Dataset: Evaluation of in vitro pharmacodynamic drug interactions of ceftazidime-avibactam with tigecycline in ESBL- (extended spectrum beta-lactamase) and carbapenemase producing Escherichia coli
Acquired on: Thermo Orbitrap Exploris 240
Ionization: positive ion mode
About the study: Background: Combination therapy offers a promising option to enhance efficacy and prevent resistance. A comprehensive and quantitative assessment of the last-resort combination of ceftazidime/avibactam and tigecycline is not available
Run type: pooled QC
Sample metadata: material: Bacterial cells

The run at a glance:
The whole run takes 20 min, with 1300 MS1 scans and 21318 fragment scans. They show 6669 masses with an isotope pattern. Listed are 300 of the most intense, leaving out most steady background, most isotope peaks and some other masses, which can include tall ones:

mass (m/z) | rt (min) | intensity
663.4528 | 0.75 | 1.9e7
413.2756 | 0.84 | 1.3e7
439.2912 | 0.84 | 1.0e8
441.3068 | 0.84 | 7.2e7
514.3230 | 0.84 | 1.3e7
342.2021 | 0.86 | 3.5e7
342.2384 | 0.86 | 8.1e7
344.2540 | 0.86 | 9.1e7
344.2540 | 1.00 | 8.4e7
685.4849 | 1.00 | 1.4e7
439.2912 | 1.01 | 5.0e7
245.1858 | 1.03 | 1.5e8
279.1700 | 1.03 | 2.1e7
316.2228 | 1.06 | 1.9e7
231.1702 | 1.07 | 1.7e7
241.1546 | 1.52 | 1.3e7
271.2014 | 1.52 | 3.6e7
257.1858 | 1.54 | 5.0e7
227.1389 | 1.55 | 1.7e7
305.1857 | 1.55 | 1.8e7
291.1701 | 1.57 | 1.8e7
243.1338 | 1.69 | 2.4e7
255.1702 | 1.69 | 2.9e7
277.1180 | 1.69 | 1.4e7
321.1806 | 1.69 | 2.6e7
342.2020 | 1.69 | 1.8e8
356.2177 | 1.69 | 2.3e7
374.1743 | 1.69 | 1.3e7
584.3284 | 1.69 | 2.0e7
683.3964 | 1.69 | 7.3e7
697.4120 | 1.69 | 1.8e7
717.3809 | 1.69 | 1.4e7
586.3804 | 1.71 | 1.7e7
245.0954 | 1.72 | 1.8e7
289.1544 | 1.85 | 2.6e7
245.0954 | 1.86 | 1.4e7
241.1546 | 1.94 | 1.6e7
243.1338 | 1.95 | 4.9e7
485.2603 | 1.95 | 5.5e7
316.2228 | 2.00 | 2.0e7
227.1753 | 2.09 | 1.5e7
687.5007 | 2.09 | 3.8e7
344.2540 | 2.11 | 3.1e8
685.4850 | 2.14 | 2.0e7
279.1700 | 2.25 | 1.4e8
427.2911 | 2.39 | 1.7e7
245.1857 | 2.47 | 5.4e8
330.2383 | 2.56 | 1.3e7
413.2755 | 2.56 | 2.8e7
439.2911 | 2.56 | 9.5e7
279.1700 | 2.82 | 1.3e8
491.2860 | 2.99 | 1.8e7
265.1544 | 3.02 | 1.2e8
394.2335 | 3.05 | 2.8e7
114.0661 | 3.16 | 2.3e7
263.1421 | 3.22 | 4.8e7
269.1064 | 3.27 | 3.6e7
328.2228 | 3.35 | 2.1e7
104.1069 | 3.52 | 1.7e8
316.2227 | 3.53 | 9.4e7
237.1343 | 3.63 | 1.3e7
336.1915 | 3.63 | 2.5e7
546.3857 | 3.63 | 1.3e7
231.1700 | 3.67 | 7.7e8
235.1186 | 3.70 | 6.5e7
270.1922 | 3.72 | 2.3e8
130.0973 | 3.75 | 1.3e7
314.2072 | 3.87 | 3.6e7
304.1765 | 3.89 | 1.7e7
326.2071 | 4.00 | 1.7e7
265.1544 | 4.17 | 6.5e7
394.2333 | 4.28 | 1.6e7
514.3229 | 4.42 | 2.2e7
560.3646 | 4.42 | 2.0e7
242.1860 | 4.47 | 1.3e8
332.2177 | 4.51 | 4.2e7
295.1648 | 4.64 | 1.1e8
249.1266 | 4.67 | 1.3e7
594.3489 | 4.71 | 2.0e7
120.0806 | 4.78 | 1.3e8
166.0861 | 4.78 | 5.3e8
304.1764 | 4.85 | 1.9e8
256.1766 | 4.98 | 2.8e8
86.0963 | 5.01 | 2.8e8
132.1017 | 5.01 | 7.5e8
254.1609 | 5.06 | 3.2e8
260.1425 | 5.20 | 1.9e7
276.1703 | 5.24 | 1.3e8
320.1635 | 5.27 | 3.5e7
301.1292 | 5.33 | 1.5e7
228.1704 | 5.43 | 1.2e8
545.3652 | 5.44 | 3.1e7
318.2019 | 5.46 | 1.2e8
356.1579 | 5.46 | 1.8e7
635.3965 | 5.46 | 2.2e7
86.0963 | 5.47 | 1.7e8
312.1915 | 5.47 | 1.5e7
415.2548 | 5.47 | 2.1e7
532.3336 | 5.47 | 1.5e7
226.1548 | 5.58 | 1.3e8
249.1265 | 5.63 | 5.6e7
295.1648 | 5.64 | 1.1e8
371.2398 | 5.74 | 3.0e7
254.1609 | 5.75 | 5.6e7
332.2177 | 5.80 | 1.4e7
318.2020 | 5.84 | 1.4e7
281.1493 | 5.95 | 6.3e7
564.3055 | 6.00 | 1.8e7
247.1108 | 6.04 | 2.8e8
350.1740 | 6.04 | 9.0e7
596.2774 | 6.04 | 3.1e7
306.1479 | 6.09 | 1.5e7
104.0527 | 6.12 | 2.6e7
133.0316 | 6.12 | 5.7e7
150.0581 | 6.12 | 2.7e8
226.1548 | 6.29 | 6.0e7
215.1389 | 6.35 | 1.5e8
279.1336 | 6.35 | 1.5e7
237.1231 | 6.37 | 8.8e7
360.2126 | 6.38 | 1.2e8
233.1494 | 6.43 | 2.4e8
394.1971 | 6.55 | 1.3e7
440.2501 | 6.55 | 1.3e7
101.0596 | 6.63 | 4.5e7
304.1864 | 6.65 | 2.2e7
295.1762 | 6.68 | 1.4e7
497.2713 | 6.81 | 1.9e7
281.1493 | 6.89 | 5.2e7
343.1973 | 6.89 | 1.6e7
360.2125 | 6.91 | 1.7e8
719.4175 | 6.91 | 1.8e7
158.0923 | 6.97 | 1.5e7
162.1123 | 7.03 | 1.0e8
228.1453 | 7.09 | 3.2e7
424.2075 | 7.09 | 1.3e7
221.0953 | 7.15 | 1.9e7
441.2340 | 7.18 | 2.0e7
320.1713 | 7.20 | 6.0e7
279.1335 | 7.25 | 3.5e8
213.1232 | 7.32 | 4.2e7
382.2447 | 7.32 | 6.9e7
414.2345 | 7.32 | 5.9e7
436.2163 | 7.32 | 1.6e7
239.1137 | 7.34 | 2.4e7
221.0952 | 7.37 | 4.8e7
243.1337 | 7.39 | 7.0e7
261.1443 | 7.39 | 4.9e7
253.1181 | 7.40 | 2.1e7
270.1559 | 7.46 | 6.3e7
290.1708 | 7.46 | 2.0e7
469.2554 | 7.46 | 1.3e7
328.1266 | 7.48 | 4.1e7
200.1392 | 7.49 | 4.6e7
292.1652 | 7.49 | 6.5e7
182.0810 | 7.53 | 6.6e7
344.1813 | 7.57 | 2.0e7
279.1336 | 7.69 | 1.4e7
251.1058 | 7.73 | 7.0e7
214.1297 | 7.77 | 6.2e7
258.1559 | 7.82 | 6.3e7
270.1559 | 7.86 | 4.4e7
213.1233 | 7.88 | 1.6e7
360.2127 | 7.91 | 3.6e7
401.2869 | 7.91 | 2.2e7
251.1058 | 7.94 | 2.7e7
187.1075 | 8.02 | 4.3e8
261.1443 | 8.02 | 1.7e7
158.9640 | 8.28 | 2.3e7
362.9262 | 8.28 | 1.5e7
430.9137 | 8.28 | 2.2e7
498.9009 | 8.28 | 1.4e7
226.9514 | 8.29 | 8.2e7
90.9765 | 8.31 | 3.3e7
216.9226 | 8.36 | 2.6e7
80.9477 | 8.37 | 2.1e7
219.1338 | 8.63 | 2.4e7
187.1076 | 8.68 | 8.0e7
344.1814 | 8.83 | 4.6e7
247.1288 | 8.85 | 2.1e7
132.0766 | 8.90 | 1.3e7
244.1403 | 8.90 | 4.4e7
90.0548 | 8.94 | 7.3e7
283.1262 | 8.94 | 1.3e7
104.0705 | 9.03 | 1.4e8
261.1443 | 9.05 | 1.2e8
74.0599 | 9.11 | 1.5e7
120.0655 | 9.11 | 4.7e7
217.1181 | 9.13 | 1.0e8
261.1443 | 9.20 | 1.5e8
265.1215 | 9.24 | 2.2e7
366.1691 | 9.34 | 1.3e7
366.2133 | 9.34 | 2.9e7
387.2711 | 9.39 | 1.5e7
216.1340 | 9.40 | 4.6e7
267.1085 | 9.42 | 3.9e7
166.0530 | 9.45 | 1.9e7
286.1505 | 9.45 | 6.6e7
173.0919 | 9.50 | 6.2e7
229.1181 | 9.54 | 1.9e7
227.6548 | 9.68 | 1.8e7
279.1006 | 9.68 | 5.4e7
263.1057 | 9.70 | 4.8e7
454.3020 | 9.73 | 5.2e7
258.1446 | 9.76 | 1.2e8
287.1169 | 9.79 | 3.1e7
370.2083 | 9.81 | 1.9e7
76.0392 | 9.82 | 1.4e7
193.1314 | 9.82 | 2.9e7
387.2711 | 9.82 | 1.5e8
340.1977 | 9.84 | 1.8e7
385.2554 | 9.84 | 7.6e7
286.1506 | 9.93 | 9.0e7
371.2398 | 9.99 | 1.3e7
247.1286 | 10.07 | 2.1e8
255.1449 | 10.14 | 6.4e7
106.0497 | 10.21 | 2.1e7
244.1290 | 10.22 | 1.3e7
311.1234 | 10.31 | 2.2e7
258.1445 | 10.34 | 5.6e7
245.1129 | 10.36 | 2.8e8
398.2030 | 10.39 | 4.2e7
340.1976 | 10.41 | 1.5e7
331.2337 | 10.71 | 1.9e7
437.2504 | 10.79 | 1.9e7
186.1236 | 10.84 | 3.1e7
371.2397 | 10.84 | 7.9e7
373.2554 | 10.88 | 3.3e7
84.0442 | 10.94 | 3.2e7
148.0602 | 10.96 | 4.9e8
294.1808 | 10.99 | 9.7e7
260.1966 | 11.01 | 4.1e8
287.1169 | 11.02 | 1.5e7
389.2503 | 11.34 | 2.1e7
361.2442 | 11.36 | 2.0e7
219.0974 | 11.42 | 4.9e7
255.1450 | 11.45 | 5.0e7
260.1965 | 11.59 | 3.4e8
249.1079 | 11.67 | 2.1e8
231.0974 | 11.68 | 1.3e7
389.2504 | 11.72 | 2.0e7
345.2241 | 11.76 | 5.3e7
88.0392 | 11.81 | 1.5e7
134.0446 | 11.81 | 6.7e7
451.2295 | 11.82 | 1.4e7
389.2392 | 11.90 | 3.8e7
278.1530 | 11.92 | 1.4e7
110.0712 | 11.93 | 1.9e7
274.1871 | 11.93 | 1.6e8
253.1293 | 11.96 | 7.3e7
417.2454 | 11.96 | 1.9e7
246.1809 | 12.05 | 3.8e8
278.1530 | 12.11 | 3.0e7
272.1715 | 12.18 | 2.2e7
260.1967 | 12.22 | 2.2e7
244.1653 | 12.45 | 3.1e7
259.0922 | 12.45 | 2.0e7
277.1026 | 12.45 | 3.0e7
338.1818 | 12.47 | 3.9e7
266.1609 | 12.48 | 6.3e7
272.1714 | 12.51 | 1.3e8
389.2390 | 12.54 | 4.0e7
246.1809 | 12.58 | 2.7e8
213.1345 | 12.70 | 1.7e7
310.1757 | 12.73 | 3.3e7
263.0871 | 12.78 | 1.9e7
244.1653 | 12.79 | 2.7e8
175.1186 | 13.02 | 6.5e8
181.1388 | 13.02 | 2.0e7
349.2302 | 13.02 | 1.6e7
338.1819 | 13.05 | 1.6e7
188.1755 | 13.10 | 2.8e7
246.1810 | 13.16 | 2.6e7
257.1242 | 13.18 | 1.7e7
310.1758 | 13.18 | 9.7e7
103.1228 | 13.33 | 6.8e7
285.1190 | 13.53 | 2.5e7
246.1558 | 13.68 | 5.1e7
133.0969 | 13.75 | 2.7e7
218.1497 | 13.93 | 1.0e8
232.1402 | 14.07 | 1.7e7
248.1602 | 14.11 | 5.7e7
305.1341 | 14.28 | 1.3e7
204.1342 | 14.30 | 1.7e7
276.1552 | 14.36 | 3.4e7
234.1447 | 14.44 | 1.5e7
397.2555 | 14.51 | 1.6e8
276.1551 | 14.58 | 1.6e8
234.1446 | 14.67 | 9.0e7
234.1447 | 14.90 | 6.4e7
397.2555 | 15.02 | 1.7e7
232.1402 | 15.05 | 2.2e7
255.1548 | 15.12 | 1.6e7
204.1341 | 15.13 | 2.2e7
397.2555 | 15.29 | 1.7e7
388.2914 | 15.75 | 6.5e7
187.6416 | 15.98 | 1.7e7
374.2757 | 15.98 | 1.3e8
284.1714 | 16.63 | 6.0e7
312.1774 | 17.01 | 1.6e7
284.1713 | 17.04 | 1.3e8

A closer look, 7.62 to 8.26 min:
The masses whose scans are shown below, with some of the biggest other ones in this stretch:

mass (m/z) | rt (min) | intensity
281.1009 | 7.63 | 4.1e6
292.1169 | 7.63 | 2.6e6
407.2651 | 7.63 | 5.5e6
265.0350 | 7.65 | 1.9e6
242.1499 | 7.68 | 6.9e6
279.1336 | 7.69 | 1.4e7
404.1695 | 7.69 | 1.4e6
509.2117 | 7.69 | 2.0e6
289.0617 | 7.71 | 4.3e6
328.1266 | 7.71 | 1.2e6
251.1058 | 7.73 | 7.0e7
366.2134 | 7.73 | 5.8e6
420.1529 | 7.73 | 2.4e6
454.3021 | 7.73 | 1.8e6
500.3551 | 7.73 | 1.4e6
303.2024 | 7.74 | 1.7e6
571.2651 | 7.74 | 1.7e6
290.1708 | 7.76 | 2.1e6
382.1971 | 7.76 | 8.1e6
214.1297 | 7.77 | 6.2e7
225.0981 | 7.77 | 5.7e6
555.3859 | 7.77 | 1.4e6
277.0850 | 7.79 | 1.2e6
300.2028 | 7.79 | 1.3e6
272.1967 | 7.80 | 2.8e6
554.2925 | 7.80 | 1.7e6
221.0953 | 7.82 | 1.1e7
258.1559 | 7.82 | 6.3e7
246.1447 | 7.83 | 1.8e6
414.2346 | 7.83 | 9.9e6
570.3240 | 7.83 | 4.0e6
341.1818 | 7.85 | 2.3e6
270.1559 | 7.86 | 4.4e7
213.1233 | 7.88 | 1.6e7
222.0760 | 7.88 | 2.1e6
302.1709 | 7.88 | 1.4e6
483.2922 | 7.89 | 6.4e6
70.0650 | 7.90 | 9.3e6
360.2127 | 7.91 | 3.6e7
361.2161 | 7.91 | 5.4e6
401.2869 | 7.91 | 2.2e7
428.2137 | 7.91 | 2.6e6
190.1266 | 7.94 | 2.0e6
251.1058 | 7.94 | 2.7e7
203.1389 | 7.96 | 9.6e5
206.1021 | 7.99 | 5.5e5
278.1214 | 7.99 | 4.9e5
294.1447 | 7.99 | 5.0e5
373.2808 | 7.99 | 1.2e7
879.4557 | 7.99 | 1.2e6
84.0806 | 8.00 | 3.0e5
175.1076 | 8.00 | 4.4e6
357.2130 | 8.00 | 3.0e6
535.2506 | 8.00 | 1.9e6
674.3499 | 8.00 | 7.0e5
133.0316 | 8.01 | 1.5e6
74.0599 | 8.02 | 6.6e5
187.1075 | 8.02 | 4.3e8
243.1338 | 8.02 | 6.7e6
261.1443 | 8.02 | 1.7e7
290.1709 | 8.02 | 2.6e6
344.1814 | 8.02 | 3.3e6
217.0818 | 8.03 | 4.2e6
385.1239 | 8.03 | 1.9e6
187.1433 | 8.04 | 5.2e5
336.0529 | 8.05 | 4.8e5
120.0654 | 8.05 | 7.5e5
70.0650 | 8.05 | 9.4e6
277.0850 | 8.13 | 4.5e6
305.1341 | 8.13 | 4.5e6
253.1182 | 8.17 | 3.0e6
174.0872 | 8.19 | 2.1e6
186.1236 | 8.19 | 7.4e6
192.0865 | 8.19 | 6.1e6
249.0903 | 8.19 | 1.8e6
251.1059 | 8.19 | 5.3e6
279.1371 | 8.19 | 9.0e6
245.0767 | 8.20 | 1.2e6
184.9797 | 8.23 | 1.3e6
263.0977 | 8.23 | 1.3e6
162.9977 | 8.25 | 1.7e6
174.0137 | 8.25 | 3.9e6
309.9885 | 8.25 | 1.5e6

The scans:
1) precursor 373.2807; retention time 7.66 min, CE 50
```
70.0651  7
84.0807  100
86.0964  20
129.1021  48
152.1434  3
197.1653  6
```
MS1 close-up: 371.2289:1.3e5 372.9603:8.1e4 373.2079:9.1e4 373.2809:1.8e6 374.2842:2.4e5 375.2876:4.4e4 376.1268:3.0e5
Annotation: [M+H]+ of C18H36N4O4; a weak lead is Leu-Lys-Leu, CC(C)CC(N)C(=O)NC(CCCCN)C(=O)NC(CC(C)C)C(=O)O or something close to it. Confidence 0.53. Likely class: Polypeptides.
Peak assignments:
- 70.0651 C4H8N+
- 84.0807 C5H10N+
- 86.0964 C5H12N+
- 129.1021 C6H13N2O+
- 197.1653 C11H21N2O+

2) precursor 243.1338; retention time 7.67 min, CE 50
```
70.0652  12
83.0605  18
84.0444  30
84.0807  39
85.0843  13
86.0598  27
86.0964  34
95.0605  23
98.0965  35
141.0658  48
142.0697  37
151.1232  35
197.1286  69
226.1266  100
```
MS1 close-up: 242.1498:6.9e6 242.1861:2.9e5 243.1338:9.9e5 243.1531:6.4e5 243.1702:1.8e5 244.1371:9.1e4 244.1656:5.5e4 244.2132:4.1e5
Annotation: Ion C11H19N2O4+, likely [M+H]+ of C11H18N2O4; structure open. Confidence 0.95.
Peak assignments:
- 70.0652 C4H8N+
- 83.0605 C4H7N2+
- 84.0444 C4H6NO+
- 84.0807 C5H10N+
- 86.0598 C4H8NO+
- 86.0964 C5H12N+
- 95.0605 C5H7N2+
- 98.0965 C6H12N+
- 141.0658 C6H9N2O2+
- 151.1232 C9H15N2+ (C2H4O4 lost)
- 197.1286 C10H17N2O2+ (CH2O2 lost)

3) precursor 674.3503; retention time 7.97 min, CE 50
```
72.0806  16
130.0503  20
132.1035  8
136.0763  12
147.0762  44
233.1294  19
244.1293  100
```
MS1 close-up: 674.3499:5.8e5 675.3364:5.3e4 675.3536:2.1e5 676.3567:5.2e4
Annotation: [M+H]+ of C32H47N7O9; a weak lead is CC(N)C(=O)NC(C(=O)N1CCCC1C(=O)NC(Cc1ccc(O)cc1)C(=O)N1CCCC1C(=O)NC(CCC(N)=O)C(=O)O)C(C)C or something close to it. Confidence 0.52.
Candidates for C32H47N7O9 [M+H]+, with the chance of each:
- CC(N)C(=O)NC(C(=O)N1CCCC1C(=O)NC(Cc1ccc(O)cc1)C(=O)N1CCCC1C(=O)NC(CCC(N)=O)C(=O)O)C(C)C: 30%
- something else: 70%
Peak assignments:
- 72.0806 C4H10N+
- 130.0503 C5H8NO3+
- 136.0763 C8H10NO+
- 147.0762 C5H11N2O3+
- 244.1293 C10H18N3O4+

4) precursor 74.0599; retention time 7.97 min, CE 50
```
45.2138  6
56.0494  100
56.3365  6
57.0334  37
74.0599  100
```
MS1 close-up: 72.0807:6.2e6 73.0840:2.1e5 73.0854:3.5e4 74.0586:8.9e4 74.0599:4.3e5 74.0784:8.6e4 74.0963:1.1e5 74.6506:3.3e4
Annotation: Ion C3H8NO+, likely [M+H]+ of C3H7NO; structure open. Confidence 0.89.
Candidates for C3H7NO [M+H]+, with the chance of each:
- Aminoacetone, CC(=O)CN: 39%
- Propanamide, CCC(N)=O: 9%
- 2-aminoprop-2-en-1-ol, C=C(N)CO: 3%
- something else: 49%
Peak assignments:
- 56.0494 C3H6N+ (H2O lost)
- 57.0334 C3H5O+ (NH3 lost)
- 74.0599 C3H8NO+ precursor

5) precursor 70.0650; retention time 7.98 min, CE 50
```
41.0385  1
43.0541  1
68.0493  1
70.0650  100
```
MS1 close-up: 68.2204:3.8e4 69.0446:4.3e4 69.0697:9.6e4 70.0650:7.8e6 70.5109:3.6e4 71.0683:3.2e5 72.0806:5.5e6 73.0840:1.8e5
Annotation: Ion formula C4H8N+; adduct and structure open. Possibly formed in the source. Confidence 0.99.
Peak assignments:
- 41.0385 C3H5+ (CH3N lost)
- 43.0541 C3H7+ (HCN lost)
- 70.0650 C4H8N+ precursor

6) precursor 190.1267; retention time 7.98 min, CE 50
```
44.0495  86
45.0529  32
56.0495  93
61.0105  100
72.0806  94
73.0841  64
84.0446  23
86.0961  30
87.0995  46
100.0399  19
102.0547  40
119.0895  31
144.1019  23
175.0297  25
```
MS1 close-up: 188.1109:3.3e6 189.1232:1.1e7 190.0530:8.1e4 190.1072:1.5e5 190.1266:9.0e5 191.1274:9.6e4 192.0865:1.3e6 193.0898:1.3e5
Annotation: Ion formula C8H17N2O3+; adduct and structure open. What was isolated is the M+1 isotope of that ion. Confidence 0.93.

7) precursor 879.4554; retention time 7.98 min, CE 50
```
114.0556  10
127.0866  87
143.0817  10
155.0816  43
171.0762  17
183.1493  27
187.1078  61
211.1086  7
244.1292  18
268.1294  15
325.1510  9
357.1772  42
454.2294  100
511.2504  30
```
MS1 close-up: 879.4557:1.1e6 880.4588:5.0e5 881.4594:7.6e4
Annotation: Best ion formula, uncertain: C39H63N10O13+. Confidence 0.68.
Peak assignments:
- 114.0556 C5H8NO2+
- 127.0866 C6H11N2O+
- 143.0817 C6H11N2O2+
- 155.0816 C7H11N2O2+
- 171.0762 C7H11N2O3+
- 183.1493 C10H19N2O+
- 187.1078 C8H15N2O3+
- 244.1292 C10H18N3O4+

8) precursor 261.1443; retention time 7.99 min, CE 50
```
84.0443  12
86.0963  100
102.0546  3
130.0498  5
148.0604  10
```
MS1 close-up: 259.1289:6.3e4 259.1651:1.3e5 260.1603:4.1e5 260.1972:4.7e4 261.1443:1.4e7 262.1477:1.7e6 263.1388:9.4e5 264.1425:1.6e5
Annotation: [M+H]+ of C11H20N2O5; probably Leu-Glu, CC(C)CC(N)C(=O)NC(CCC(=O)O)C(=O)O or a near isomer. Confidence 0.88.
Peak assignments:
- 84.0443 C4H6NO+
- 86.0963 C5H12N+
- 130.0498 C5H8NO3+
- 148.0604 C5H10NO4+

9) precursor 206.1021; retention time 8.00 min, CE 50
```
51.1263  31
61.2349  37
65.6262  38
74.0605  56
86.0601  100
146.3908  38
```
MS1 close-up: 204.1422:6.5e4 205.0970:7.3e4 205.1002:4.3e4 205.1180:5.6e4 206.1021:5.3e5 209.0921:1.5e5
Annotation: Ion formula C8H16NO5+; adduct and structure open. Confidence 0.98.
Peak assignments:
- 74.0605 C3H8NO+
- 86.0601 C4H8NO+

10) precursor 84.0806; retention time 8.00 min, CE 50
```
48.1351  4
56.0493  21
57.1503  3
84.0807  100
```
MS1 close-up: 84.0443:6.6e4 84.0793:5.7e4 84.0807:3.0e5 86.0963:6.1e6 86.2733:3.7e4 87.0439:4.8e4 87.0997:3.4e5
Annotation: Ion C5H10N+, likely [M+H]+ of C5H9N; structure open. This scan alone may not settle the call. Confidence 0.75.
Candidates for C5H9N [M+H]+, with the chance of each:
- Pentanenitrile, CCCCC#N: 23%
- 2-Methylbutyronitrile, CCC(C)C#N: 5%
- something else: 72%
Peak assignments:
- 56.0493 C3H6N+ (C2H4 lost)
- 84.0807 C5H10N+ precursor

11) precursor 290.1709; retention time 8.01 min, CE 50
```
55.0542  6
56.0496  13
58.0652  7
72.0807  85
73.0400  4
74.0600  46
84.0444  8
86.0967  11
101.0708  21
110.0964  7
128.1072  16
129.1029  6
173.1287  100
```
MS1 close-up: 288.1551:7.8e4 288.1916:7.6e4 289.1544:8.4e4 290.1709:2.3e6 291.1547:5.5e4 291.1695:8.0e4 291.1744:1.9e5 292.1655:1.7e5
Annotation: [M+H]+ of C12H23N3O5; a weak lead is Thr-Val-Ala, CC(NC(=O)C(NC(=O)C(N)C(C)O)C(C)C)C(=O)O or something close to it. Confidence 0.61.
Peak assignments:
- 55.0542 C4H7+
- 56.0496 C3H6N+
- 58.0652 C3H8N+
- 72.0807 C4H10N+
- 73.0400 C2H5N2O+
- 74.0600 C3H8NO+
- 84.0444 C4H6NO+
- 86.0967 C5H12N+
- 101.0708 C4H9N2O+
- 110.0964 C7H12N+
- 128.1072 C7H14NO+
- 129.1029 C6H13N2O+
- 173.1287 C8H17N2O2+

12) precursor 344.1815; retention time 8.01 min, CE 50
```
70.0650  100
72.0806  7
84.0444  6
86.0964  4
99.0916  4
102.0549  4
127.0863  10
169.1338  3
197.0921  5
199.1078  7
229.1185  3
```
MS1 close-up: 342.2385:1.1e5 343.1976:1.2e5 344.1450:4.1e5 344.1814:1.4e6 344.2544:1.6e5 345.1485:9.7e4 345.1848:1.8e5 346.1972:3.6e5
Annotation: [M+H]+ of C15H25N3O6; a weak lead is Pro-Glu-Val, CC(C)C(NC(=O)C(CCC(=O)O)NC(=O)C1CCCN1)C(=O)O or something close to it. Confidence 0.58.
Peak assignments:
- 70.0650 C4H8N+
- 72.0806 C4H10N+
- 84.0444 C4H6NO+
- 99.0916 C5H11N2+
- 102.0549 C4H8NO2+
- 127.0863 C6H11N2O+
- 197.0921 C9H13N2O3+
- 199.1078 C9H15N2O3+

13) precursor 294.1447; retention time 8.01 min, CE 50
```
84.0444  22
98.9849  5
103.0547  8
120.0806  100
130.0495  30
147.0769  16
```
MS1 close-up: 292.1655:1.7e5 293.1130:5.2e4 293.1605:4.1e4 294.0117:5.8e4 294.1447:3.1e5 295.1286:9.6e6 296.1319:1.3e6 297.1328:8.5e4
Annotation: [M+H]+ of C14H19N3O4; probably Phe-Gln, NC(=O)CCC(NC(=O)C(N)Cc1ccccc1)C(=O)O or a near isomer. Confidence 0.72.
Peak assignments:
- 84.0444 C4H6NO+
- 103.0547 C8H7+
- 120.0806 C8H10N+
- 130.0495 C5H8NO3+
- 147.0769 C5H11N2O3+

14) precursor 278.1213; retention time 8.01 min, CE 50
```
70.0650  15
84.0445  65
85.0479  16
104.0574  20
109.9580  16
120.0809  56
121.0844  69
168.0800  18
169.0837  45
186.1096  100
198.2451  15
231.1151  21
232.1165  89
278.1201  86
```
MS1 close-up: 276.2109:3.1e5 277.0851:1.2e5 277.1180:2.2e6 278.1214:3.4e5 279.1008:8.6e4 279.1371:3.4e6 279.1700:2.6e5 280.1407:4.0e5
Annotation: Ion formula C14H17N2O4+; adduct and structure open. What was isolated is the M+1 isotope of that ion.

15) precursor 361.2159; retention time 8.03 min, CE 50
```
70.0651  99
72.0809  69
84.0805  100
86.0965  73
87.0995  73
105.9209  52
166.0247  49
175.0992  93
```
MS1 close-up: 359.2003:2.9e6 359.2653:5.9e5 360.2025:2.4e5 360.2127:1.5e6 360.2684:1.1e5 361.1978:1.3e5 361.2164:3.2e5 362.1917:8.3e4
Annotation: Ion C16H30N3O6+, likely [M+H]+ of C16H29N3O6; structure open. What was isolated is the M+1 isotope of that ion. Confidence 0.92.

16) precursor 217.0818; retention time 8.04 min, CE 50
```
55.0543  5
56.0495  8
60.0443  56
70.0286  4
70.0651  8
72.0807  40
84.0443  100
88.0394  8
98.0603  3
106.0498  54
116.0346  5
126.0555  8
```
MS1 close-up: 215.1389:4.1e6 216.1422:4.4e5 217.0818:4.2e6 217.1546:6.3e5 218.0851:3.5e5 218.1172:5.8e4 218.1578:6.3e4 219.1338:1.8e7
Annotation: [M+H]+ of C8H12N2O5; a weak lead is O=C1CCC(C(=O)NC(CO)C(=O)O)N1 or something close to it. Confidence 0.51. Likely class: Carboxylic acids and derivatives.
Candidates, with the chance of each:
- O=C1CCC(C(=O)NC(CO)C(=O)O)N1 as [M+H]+: 35%
- H-glu-ser-oh, NC(CCC(=O)O)C(=O)NC(CO)C(=O)O as [M+H-H2O]+: 9%
- something else: 56%
Peak assignments:
- 55.0543 C4H7+
- 56.0495 C3H6N+
- 60.0443 C2H6NO+
- 70.0286 C3H4NO+
- 70.0651 C4H8N+
- 72.0807 C4H10N+
- 84.0443 C4H6NO+
- 88.0394 C3H6NO2+
- 106.0498 C3H8NO3+
- 116.0346 C4H6NO3+
- 126.0555 C6H8NO2+ (C2H5NO3 lost)

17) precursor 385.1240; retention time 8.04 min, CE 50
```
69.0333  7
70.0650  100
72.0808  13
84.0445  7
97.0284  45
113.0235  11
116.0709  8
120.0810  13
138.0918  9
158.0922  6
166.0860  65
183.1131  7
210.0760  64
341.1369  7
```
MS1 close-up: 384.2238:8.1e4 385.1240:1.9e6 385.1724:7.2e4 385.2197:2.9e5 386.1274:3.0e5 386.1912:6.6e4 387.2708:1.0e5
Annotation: Candidate ion formulas, none certain: C16H21N2O9+, score 0.89. Top candidate: [M+H]+ of C16H20N2O9. If C16H21N2O9+: fragments: 210.0760 C10H12NO4+, 183.1131 C9H15N2O2+, 166.0860 C9H12NO2+, 138.0918 C8H12NO+, 120.0810 C8H10N+, 116.0709 C5H10NO2+, 113.0235 C5H5O3+, 97.0284 C5H5O2+, 84.0445 C4H6NO+, 72.0808 C4H10N+, 70.0650 C4H8N+, 69.0333 C4H5O+.

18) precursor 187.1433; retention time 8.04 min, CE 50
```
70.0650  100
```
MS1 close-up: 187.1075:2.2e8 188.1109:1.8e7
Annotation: Best ion formula, uncertain: C9H19N2O2+. This ion alone may not settle the call. Confidence 0.69. The spectrum may be mixed.
Peak assignments:
- 70.0650 C4H8N+

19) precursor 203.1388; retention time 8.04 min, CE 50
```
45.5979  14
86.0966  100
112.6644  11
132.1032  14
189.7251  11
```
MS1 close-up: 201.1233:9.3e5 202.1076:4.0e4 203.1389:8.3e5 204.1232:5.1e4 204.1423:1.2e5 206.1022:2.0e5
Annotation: Ion C9H19N2O3+, likely [M+H]+ of C9H18N2O3; structure open. Confidence 0.98. Likely class: Carboxylic acids and derivatives.
Candidates for C9H18N2O3 [M+H]+, with the chance of each:
- Ala-Leu, CC(C)CC(NC(=O)C(C)N)C(=O)O: 27%
- Ala-Ile, CCC(C)C(NC(=O)C(C)N)C(=O)O: 10%
- something else: 63%
Peak assignments:
- 86.0966 C5H12N+

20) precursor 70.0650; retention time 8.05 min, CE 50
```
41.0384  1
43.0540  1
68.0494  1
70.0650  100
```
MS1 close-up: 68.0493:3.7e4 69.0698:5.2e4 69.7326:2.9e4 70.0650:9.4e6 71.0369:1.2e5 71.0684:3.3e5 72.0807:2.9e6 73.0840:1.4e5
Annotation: Ion formula C4H8N+; adduct and structure open. Possibly formed in the source. Confidence 0.99.
Peak assignments:
- 41.0384 C3H5+ (CH3N lost)
- 43.0540 C3H7+ (HCN lost)
- 70.0650 C4H8N+ precursor

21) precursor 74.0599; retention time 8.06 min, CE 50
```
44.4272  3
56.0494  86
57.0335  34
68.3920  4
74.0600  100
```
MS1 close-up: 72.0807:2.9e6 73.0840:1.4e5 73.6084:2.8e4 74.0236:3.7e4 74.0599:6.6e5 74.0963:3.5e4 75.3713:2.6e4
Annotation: Ion C3H8NO+, likely [M+H]+ of C3H7NO; structure open. Confidence 0.89.
Candidates for C3H7NO [M+H]+, with the chance of each:
- Aminoacetone, CC(=O)CN: 39%
- Propanamide, CCC(N)=O: 9%
- 2-aminoprop-2-en-1-ol, C=C(N)CO: 3%
- something else: 49%
Peak assignments:
- 56.0494 C3H6N+ (H2O lost)
- 57.0335 C3H5O+ (NH3 lost)
- 74.0600 C3H8NO+ precursor

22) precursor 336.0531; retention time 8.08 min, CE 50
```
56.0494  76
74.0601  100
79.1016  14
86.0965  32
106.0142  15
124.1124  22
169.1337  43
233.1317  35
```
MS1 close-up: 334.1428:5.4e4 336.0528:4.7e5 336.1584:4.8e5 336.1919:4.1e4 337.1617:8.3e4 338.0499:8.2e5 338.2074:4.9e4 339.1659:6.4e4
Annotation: By mass alone: 124.1124 C8H14N+, 86.0965 C5H12N+, 74.0601 C3H8NO+, 56.0494 C3H6N+. Commonly read as 86.0965 (leucine or isoleucine immonium), though other structures fit. The spectrum may be mixed.

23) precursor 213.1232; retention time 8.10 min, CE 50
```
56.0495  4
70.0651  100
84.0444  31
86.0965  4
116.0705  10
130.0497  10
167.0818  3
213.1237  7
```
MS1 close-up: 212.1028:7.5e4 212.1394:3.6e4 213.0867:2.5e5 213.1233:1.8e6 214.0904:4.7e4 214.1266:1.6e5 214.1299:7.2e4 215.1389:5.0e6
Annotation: [M+H]+ of C10H16N2O3; a weak lead is Pro-Pro, O=C(O)C1CCCN1C(=O)C1CCCN1 or something close to it. Confidence 0.67.
Peak assignments:
- 56.0495 C3H6N+
- 70.0651 C4H8N+
- 84.0444 C4H6NO+
- 116.0705 C5H10NO2+ (C5H7NO lost)
- 130.0497 C5H8NO3+ (C5H9N lost)
- 213.1237 C10H17N2O3+ precursor

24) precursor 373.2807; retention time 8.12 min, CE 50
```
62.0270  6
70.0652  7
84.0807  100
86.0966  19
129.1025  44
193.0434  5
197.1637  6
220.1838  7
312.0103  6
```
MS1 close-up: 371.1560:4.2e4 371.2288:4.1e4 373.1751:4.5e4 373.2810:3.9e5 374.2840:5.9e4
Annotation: [M+H]+ of C18H36N4O4; a weak lead is Leu-Lys-Leu, CC(C)CC(N)C(=O)NC(CCCCN)C(=O)NC(CC(C)C)C(=O)O or something close to it. Confidence 0.52.
Peak assignments:
- 70.0652 C4H8N+
- 84.0807 C5H10N+
- 86.0966 C5H12N+
- 129.1025 C6H13N2O+
- 197.1637 C11H21N2O+

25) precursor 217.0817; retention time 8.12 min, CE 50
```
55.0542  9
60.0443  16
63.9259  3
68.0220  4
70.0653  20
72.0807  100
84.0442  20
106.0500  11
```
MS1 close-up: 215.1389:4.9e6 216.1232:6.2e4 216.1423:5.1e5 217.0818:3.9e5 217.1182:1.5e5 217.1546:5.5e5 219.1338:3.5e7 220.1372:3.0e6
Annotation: Best ion formula, uncertain: C8H13N2O5+. Confidence 0.81. The spectrum may be mixed.
Candidates, with the chance of each:
- O=C1CCC(C(=O)NC(CO)C(=O)O)N1 as [M+H]+: 8%
- H-glu-ser-oh, NC(CCC(=O)O)C(=O)NC(CO)C(=O)O as [M+H-H2O]+: 4%
- something else: 88%
Peak assignments:
- 55.0542 C4H7+
- 60.0443 C2H6NO+
- 70.0653 C4H8N+
- 72.0807 C4H10N+
- 84.0442 C4H6NO+
- 106.0500 C3H8NO3+

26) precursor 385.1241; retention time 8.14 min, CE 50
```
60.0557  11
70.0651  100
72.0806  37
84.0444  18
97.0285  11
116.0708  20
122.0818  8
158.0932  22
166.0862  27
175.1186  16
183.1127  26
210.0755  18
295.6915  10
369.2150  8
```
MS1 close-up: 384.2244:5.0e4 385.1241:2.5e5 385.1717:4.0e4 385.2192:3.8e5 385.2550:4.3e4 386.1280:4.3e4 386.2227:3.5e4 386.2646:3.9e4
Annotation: By mass alone: 166.0862 C9H12NO2+, 116.0708 C5H10NO2+, 97.0285 C5H5O2+, 84.0444 C4H6NO+, 72.0806 C4H10N+, 70.0651 C4H8N+. Commonly read as 84.0444 (glutamate or glutamine fragment), 70.0651 (proline immonium), though other structures fit. The spectrum may be mixed.

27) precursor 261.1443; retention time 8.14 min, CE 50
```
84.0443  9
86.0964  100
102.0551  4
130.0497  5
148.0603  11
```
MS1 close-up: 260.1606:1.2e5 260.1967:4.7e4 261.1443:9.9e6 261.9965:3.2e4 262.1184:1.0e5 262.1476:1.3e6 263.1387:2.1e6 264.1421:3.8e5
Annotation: [M+H]+ of C11H20N2O5; probably Leu-Glu, CC(C)CC(N)C(=O)NC(CCC(=O)O)C(=O)O or a near isomer. Confidence 0.88. Likely class: Carboxylic acids and derivatives.
Peak assignments:
- 84.0443 C4H6NO+
- 86.0964 C5H12N+
- 130.0497 C5H8NO3+
- 148.0603 C5H10NO4+

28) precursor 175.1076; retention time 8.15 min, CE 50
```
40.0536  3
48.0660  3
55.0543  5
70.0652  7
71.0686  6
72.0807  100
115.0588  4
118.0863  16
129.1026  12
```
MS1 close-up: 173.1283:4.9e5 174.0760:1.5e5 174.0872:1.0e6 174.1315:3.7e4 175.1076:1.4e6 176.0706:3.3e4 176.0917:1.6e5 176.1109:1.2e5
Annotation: [M+H]+ of C7H14N2O3; a weak lead is Gly-Val, CC(C)C(NC(=O)CN)C(=O)O or something close to it. Confidence 0.56.
Peak assignments:
- 55.0543 C4H7+
- 70.0652 C4H8N+
- 72.0807 C4H10N+
- 118.0863 C5H12NO2+ (C2H3NO lost)
- 129.1026 C6H13N2O+ (CH2O2 lost)

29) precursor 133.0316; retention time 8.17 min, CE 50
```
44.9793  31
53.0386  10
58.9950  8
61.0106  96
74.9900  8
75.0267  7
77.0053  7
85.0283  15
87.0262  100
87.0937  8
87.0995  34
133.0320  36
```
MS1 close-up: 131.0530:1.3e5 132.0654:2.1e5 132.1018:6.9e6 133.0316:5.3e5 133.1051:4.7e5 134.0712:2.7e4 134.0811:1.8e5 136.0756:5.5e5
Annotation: Ion C5H9O2S+, likely [M+H]+ of C5H8O2S; structure open. Confidence 0.72.
Candidates for C5H8O2S [M+H]+, with the chance of each:
- 3-methylsulfanyloxolan-2-one, CSC1CCOC1=O: 19%
- something else: 81%
Peak assignments:
- 44.9793 CHS+ (C4H8O2 lost)
- 53.0386 C4H5+ (CH4O2S lost)
- 58.9950 C2H3S+ (C3H6O2 lost)
- 61.0106 C2H5S+ (C3H4O2 lost)
- 74.9900 C2H3OS+ (C3H6O lost)
- 75.0267 C3H7S+ (C2H2O2 lost)
- 77.0053 C2H5OS+ (C3H4O lost)
- 85.0283 C4H5O2+ (CH4S lost)
- 87.0262 C4H7S+ (CH2O2 lost)
- 133.0320 C5H9O2S+ precursor

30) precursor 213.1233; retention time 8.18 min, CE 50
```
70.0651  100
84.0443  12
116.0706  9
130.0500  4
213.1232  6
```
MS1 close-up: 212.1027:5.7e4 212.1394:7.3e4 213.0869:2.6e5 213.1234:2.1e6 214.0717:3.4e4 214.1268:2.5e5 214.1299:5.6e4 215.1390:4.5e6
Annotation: [M+H]+ of C10H16N2O3; a weak lead is Pro-Pro, O=C(O)C1CCCN1C(=O)C1CCCN1 or something close to it. Confidence 0.67.
Peak assignments:
- 70.0651 C4H8N+
- 84.0443 C4H6NO+
- 116.0706 C5H10NO2+ (C5H7NO lost)
- 130.0500 C5H8NO3+ (C5H9N lost)
- 213.1232 C10H17N2O3+ precursor

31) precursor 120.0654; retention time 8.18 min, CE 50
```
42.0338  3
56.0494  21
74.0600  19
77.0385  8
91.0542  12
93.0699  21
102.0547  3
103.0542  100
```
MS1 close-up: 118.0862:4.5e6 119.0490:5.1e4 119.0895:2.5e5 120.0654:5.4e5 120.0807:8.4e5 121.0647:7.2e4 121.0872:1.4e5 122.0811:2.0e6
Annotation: Ion formula C4H10NO3+; adduct and structure open. The spectrum may be mixed.

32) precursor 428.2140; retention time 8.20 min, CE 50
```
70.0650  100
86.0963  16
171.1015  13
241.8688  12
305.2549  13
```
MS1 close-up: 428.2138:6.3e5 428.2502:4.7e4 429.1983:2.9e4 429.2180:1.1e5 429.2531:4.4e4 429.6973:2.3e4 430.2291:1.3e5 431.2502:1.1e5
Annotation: By mass alone: 171.1015 C9H15O3+, 86.0963 C5H12N+, 70.0650 C4H8N+. Commonly read as 86.0963 (leucine or isoleucine immonium), 70.0650 (proline immonium), though other structures fit.

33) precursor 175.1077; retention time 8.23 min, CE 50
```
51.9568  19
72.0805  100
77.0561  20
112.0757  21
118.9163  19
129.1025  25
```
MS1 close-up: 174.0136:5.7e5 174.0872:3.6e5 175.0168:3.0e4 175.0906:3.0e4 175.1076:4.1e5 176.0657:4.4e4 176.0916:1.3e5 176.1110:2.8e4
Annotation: Ion C7H15N2O3+, likely [M+H]+ of C7H14N2O3; structure open. Confidence 0.92.
Peak assignments:
- 72.0805 C4H10N+
- 112.0757 C6H10NO+ (CH5NO2 lost)
- 129.1025 C6H13N2O+ (CH2O2 lost)

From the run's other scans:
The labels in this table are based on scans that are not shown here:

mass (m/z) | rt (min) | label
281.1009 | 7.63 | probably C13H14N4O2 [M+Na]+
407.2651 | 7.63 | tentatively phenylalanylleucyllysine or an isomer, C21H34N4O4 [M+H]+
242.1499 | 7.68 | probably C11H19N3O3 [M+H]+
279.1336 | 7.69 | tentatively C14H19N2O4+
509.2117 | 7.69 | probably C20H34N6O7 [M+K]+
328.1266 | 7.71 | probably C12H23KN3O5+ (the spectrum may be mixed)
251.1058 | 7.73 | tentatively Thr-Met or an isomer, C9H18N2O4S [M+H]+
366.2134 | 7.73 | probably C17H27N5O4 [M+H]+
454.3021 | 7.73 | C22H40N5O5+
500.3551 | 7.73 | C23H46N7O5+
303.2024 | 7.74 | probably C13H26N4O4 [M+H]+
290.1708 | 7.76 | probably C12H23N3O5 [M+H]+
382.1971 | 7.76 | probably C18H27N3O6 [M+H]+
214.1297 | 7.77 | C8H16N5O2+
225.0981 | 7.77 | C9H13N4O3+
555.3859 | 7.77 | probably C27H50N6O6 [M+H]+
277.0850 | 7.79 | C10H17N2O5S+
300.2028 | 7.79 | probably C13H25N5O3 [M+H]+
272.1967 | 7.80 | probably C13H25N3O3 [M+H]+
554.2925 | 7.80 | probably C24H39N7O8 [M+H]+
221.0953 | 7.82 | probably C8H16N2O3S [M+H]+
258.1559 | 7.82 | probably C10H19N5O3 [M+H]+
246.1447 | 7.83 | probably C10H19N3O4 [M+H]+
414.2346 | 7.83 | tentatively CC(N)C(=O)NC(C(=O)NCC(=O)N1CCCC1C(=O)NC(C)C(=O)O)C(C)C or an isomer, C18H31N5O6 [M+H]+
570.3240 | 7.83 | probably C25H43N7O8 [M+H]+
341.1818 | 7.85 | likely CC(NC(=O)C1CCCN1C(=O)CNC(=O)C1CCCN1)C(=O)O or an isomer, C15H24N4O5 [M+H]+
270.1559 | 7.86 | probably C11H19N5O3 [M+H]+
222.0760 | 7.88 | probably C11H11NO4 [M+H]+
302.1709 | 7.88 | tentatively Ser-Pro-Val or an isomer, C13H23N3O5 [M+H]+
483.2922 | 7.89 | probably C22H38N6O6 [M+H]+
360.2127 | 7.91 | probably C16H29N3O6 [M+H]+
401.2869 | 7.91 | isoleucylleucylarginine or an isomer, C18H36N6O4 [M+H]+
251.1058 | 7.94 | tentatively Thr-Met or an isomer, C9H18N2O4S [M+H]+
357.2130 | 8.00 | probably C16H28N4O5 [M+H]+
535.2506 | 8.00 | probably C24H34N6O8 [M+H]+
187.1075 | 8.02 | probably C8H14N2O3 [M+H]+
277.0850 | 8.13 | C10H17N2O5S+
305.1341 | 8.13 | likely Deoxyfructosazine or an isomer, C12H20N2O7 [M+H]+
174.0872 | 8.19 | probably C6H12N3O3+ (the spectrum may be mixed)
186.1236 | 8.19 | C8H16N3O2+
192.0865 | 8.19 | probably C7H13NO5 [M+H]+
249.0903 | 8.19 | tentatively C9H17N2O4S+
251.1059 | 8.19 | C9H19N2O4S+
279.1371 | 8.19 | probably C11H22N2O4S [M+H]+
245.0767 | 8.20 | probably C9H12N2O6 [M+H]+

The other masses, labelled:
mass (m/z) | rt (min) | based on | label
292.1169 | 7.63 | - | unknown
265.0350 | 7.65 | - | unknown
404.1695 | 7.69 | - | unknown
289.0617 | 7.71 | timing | probably [M+K]+ of the molecule that gives 251.1058 (tentatively Thr-Met or an isomer)
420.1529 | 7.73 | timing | probably [M+K]+ of the molecule that gives 382.1971 (C18H27N3O6)
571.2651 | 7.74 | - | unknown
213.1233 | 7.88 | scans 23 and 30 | tentatively Pro-Pro or an isomer, C10H16N2O3 [M+H]+
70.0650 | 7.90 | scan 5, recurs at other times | C4H8N+ (perhaps background, or a peak's tail)
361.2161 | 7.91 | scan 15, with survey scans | probably an isotope peak of 360.2127
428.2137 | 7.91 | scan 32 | unknown
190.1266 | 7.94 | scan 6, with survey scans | probably an isotope peak of 189.1232
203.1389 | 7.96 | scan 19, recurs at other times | probably C9H18N2O3 [M+H]+ (perhaps background, or a peak's tail)
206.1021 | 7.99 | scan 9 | C8H16NO5+
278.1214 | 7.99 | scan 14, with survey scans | probably an isotope peak of 277.1180
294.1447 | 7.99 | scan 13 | likely Phe-Gln or an isomer, C14H19N3O4 [M+H]+
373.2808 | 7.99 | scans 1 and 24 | tentatively Leu-Lys-Leu or an isomer, C18H36N4O4 [M+H]+
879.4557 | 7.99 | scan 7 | tentatively C39H63N10O13+
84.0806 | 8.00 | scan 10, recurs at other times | probably C5H9N [M+H]+ (perhaps background, or a peak's tail)
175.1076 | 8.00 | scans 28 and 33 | tentatively Gly-Val or an isomer, C7H14N2O3 [M+H]+
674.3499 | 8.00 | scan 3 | tentatively CC(N)C(=O)NC(C(=O)N1CCCC1C(=O)NC(Cc1ccc(O)cc1)C(=O)N1CCCC1C(=O)NC(CCC(N)=O)C(=O)O)C(C)C or an isomer, C32H47N7O9 [M+H]+
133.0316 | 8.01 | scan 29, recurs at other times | probably C5H8O2S [M+H]+ (perhaps background, or a peak's tail)
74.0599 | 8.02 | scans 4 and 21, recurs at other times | probably C3H7NO [M+H]+ (perhaps background, or a peak's tail)
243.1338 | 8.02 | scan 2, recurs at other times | probably C11H18N2O4 [M+H]+ (perhaps background, or a peak's tail)
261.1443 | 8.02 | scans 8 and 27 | likely Leu-Glu or an isomer, C11H20N2O5 [M+H]+
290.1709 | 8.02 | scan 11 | tentatively Thr-Val-Ala or an isomer, C12H23N3O5 [M+H]+
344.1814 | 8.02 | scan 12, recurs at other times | tentatively Pro-Glu-Val or an isomer, C15H25N3O6 [M+H]+ (perhaps background, or a peak's tail)
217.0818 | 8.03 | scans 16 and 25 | tentatively O=C1CCC(C(=O)NC(CO)C(=O)O)N1 or an isomer, C8H12N2O5 [M+H]+
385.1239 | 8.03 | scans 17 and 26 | unknown
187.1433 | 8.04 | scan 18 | tentatively C9H19N2O2+ (the spectrum may be mixed)
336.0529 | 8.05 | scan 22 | unknown
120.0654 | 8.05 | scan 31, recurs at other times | probably C4H10NO3+ (the spectrum may be mixed) (perhaps background, or a peak's tail)
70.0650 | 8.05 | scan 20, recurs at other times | C4H8N+ (perhaps background, or a peak's tail)
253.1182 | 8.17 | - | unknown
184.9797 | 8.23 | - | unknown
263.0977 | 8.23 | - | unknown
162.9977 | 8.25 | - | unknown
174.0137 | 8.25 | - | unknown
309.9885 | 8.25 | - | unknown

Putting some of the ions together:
- At 7.73 min, 2 masses probably come from one molecule, tentatively Thr-Met or an isomer (C9H18N2O4S): 251.1058 [M+H]+ and 289.0617 [M+K]+.
- At 7.76 min, 2 masses probably come from one molecule, C18H27N3O6: 382.1971 [M+H]+ and 420.1529 [M+K]+.